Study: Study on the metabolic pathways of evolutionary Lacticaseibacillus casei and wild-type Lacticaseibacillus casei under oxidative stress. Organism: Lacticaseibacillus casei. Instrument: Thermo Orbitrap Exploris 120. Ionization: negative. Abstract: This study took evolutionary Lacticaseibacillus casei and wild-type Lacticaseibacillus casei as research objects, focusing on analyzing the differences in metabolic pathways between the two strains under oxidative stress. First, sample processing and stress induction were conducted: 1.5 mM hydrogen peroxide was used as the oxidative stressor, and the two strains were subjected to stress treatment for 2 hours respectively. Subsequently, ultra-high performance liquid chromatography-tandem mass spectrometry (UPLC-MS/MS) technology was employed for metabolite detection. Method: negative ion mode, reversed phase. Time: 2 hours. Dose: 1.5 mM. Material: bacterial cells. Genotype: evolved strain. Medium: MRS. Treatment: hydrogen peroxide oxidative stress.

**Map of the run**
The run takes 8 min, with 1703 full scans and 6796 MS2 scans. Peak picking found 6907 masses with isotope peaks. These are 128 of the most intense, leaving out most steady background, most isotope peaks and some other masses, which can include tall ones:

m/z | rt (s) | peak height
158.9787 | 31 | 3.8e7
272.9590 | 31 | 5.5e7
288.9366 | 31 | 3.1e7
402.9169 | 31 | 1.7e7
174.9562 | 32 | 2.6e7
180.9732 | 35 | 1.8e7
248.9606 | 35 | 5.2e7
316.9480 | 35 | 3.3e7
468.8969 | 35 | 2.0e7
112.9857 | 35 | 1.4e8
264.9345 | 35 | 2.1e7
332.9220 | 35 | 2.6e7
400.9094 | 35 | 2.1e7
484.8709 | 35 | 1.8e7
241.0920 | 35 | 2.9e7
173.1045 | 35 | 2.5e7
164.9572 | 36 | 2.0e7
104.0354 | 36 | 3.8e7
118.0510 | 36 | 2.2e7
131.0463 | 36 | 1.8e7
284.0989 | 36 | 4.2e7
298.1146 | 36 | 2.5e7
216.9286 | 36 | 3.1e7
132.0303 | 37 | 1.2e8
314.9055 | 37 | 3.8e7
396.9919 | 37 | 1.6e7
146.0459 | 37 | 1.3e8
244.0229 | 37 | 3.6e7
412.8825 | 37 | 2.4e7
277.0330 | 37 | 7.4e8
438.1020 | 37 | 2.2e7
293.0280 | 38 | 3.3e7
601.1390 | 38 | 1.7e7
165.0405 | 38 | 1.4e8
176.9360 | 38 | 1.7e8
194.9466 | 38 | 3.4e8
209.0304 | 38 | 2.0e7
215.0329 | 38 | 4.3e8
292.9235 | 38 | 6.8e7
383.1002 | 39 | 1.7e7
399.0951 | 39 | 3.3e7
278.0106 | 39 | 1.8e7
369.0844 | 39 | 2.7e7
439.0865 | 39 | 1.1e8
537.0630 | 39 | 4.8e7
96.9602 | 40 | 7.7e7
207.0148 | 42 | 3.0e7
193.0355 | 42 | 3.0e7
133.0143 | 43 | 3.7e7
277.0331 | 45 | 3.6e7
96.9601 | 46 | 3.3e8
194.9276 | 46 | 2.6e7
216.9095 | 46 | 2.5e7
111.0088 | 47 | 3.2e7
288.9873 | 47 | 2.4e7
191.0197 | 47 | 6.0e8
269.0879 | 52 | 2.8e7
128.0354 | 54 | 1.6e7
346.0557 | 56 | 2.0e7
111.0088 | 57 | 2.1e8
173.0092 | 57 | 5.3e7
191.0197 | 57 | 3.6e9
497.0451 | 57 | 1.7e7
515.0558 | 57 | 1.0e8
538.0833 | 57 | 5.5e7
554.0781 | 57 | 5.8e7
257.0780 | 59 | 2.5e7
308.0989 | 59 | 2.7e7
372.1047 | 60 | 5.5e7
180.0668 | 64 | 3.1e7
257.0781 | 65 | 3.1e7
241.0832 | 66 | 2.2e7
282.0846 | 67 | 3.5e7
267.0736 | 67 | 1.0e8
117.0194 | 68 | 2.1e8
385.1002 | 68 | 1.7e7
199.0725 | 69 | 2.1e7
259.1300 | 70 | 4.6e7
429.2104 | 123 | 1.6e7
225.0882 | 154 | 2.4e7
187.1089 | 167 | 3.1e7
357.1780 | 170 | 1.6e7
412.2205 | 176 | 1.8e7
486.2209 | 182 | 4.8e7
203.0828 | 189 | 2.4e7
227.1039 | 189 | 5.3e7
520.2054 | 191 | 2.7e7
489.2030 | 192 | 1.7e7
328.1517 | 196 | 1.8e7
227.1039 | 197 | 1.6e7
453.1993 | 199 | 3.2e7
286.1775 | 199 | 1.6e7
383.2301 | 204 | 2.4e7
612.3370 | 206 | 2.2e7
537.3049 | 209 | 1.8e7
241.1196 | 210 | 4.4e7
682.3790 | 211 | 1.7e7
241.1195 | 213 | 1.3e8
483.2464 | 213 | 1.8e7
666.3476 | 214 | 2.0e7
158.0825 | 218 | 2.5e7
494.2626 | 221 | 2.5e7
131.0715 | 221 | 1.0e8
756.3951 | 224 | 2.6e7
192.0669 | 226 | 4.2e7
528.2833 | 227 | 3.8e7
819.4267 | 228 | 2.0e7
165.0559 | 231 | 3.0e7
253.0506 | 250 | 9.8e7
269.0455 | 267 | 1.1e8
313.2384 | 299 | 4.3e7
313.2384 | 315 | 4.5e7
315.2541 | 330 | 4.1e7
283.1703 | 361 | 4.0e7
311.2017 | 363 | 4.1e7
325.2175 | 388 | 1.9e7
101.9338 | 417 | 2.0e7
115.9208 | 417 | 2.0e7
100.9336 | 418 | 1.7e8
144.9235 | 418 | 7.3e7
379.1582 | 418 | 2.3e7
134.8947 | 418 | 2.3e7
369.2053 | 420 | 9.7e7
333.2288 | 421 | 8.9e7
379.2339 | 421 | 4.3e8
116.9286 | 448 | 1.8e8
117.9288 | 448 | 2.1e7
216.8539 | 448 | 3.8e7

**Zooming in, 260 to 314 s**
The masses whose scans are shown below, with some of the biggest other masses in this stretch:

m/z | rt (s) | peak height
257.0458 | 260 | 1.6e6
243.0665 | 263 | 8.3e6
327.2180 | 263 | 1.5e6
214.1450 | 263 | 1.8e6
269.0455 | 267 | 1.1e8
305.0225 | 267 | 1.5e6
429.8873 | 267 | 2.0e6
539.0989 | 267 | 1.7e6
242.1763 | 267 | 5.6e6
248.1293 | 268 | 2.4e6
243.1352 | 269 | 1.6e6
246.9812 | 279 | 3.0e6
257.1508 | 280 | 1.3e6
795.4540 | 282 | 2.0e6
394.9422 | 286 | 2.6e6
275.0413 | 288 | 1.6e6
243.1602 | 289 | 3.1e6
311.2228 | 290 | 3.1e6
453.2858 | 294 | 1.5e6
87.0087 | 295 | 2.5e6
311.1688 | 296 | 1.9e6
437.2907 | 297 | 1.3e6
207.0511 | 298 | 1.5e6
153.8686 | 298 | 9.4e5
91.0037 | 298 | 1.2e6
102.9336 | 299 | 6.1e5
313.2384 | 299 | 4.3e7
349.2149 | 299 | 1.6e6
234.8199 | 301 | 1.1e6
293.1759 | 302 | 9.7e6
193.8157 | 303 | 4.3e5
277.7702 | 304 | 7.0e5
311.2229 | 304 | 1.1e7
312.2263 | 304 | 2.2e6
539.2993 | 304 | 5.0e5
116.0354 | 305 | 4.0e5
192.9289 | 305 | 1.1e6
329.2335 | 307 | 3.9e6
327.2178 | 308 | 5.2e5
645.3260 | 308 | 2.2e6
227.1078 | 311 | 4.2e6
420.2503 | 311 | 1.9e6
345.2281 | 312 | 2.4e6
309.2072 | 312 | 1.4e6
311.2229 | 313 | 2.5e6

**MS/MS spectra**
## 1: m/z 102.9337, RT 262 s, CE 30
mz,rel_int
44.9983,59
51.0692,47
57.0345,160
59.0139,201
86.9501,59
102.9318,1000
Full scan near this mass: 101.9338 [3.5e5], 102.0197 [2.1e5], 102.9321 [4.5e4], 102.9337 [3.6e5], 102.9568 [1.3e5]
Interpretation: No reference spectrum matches. Formula: undetermined. The spectrum may be mixed.

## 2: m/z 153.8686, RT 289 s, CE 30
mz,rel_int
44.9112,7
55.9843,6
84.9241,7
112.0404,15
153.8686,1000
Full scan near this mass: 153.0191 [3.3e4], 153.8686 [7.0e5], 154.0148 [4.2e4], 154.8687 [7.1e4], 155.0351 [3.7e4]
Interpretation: Likely inorganic or metal-containing ion.

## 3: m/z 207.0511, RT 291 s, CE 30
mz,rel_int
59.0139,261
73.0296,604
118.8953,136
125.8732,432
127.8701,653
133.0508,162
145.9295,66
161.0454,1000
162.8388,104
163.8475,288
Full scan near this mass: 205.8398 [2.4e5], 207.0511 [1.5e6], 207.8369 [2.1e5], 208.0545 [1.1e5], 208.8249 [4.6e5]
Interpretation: Ion formula C7H11O7-; adduct and structure open.
Fragment ions:
161.0454: C6H9O5- loss of CH2O2
133.0508: C5H9O4- loss of C2H2O3
73.0296: C3H5O2-
59.0139: C2H3O2-

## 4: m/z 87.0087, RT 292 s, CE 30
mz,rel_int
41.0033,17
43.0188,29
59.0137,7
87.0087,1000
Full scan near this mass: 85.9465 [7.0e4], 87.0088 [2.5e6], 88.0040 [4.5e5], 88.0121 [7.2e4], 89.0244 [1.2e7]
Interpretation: Ion formula C3H3O3-; adduct and structure open.
Fragment ions:
87.0087: precursor
59.0137: C2H3O2- loss of CO
43.0188: C2H3O- loss of CO2
41.0033: C2HO- loss of CH2O2

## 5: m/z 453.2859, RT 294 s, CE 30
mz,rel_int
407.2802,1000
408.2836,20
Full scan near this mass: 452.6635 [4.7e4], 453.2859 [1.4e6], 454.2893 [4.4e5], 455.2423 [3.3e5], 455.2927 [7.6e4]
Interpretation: Ion formula C25H41O7-; adduct and structure open.
Fragment ions:
407.2802: C24H39O5- loss of CH2O2

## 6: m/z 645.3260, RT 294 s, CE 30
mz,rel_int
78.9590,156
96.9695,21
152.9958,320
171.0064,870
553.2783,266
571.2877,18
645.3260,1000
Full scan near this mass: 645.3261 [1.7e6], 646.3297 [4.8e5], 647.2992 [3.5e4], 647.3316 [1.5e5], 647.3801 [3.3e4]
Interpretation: Best formula C28H55O14P as [M-H]-; not identified further.
Fragment ions:
645.3260: precursor
553.2783: C25H46O11P- loss of C3H8O3
171.0064: C3H8O6P-
152.9958: C3H6O5P-
78.9590: O3P-

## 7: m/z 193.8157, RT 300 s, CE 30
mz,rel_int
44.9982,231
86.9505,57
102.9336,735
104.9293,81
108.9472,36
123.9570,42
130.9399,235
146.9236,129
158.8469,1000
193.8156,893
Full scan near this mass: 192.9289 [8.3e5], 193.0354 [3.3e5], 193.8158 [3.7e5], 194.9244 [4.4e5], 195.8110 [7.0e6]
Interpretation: Likely inorganic or metal-containing ion. The spectrum may be mixed.

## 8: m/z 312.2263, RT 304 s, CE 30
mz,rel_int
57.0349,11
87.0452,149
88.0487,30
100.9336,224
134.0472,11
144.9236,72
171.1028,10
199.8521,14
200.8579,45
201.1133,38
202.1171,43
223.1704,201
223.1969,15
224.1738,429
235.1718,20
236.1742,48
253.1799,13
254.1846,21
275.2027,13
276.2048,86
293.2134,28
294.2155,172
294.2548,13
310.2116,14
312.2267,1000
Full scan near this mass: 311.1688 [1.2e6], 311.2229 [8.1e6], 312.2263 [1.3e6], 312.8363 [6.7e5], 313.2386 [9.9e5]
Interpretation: Ion formula C18H31O4-; adduct and structure open. The selected precursor is its M+1 isotope peak.

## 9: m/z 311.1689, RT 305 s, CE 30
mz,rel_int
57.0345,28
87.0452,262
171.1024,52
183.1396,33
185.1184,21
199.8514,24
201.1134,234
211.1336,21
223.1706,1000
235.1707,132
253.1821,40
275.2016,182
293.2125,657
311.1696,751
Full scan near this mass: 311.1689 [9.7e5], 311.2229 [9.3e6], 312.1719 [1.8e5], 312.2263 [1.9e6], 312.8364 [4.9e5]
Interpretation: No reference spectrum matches. Formula: undetermined. By mass alone: 171.1024 C9H15O3-, 87.0452 C4H7O2-. The spectrum may be mixed.

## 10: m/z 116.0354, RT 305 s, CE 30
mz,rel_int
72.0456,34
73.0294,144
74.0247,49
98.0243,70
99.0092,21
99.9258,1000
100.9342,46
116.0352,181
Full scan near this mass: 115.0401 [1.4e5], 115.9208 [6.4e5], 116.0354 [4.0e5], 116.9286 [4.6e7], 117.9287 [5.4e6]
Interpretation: Likely formula C4H7NO3 ([M-H]-, ion C4H6NO3-). The spectrum may be mixed.

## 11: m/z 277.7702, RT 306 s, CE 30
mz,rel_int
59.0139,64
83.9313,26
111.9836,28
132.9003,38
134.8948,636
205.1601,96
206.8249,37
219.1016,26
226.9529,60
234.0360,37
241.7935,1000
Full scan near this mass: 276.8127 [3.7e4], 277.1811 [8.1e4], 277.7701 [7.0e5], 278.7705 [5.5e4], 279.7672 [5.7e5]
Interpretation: Likely inorganic or metal-containing ion.

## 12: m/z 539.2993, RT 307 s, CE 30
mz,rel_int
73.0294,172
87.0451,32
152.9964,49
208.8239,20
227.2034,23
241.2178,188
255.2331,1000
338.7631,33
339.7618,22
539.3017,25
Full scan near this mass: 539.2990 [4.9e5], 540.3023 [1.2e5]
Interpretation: Likely formula C25H49O10P ([M-H]-, ion C25H48O10P-).
Fragment ions:
539.3017: precursor
255.2331: C16H31O2-
241.2178: C15H29O2-
152.9964: C3H6O5P-
73.0294: C3H5O2-

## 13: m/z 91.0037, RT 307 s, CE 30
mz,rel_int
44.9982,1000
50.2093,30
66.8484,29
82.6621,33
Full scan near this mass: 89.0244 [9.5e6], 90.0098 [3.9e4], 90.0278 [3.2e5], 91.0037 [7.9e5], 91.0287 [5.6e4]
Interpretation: Ion formula C2H3O4-; adduct and structure open. A better scan would help confirm this.
Fragment ions:
44.9982: CHO2- loss of CH2O2

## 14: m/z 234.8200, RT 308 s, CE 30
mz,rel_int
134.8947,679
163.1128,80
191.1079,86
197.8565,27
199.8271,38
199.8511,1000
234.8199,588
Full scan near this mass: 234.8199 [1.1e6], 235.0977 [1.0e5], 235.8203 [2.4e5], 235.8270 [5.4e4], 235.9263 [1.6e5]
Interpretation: Likely inorganic or metal-containing ion.

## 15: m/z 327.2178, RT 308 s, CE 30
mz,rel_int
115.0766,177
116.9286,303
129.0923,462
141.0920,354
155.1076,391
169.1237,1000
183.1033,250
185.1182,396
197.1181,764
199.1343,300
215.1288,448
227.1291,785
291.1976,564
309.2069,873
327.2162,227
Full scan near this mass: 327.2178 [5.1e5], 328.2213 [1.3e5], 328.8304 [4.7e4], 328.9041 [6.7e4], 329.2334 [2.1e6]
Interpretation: Tentatively the lipid FA 18:2;O3 (C18H32O5, [M-H]-).
Fragment ions:
327.2162: precursor
309.2069: C18H29O4- loss of H2O
291.1976: C18H27O3- loss of 2 H2O
227.1291: C12H19O4-
215.1288: C11H19O4-
199.1343: C11H19O3-
197.1181: C11H17O3-
185.1182: C10H17O3-
183.1033: C10H15O3-
169.1237: C10H17O2-
155.1076: C9H15O2-
141.0920: C8H13O2-
129.0923: C7H13O2-
115.0766: C6H11O2-

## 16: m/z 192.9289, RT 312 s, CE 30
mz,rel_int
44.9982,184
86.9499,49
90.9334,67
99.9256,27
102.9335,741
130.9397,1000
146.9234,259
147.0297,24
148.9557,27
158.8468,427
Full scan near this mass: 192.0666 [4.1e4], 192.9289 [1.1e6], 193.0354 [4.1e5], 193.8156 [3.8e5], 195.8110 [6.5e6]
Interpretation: Likely inorganic or metal-containing ion.

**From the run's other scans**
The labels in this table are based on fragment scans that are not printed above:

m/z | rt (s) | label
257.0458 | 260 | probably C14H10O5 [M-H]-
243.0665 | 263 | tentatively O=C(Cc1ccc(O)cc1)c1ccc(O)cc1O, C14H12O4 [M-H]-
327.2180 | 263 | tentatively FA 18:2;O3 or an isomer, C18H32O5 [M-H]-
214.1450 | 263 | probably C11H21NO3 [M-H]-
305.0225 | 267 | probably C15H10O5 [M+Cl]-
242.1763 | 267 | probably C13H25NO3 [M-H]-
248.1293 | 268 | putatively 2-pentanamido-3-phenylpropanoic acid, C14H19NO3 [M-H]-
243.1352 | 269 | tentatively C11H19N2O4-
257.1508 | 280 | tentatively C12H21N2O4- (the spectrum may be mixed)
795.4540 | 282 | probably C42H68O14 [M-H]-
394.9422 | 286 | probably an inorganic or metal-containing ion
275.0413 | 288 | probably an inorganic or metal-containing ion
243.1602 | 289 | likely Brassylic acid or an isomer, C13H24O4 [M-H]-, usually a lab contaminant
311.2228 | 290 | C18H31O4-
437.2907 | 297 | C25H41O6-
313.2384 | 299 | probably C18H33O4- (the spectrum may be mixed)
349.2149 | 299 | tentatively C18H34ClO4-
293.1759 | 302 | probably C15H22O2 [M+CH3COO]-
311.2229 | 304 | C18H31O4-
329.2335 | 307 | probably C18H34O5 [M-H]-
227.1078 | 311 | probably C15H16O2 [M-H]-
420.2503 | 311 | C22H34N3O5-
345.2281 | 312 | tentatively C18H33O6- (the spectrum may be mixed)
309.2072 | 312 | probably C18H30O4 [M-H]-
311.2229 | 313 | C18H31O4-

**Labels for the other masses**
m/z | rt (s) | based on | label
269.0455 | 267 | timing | probably [M-H]- of the molecule that gives 305.0225 (C15H10O5)
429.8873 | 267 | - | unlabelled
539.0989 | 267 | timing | probably [2M-H]- of the molecule that gives 305.0225 (C15H10O5)
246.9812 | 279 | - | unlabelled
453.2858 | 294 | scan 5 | C25H41O7-
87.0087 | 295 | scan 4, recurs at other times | C3H3O3- (perhaps background, or a peak's tail)
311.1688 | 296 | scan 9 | unlabelled
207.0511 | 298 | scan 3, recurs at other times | C7H11O7- (perhaps background, or a peak's tail)
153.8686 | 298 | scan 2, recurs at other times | probably an inorganic or metal-containing ion (perhaps background, or a peak's tail)
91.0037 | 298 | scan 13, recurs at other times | probably C2H3O4- (perhaps background, or a peak's tail)
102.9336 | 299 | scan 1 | unlabelled
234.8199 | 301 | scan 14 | probably an inorganic or metal-containing ion
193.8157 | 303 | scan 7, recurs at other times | probably an inorganic or metal-containing ion (perhaps background, or a peak's tail)
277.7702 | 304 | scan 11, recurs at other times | probably an inorganic or metal-containing ion (perhaps background, or a peak's tail)
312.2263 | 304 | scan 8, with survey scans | probably an isotope peak of 311.2229
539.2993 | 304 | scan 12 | probably C25H49O10P [M-H]-
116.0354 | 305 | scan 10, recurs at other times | probably C4H7NO3 [M-H]- (the spectrum may be mixed) (perhaps background, or a peak's tail)
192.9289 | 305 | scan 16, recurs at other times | probably an inorganic or metal-containing ion (perhaps background, or a peak's tail)
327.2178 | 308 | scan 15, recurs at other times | tentatively FA 18:2;O3, C18H32O5 [M-H]- (perhaps background, or a peak's tail)
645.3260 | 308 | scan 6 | probably C28H55O14P [M-H]-

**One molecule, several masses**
- At 267 s, 3 masses probably come from one molecule, C15H10O5: 305.0225 [M+Cl]-, 269.0455 [M-H]- and 539.0989 [2M-H]-.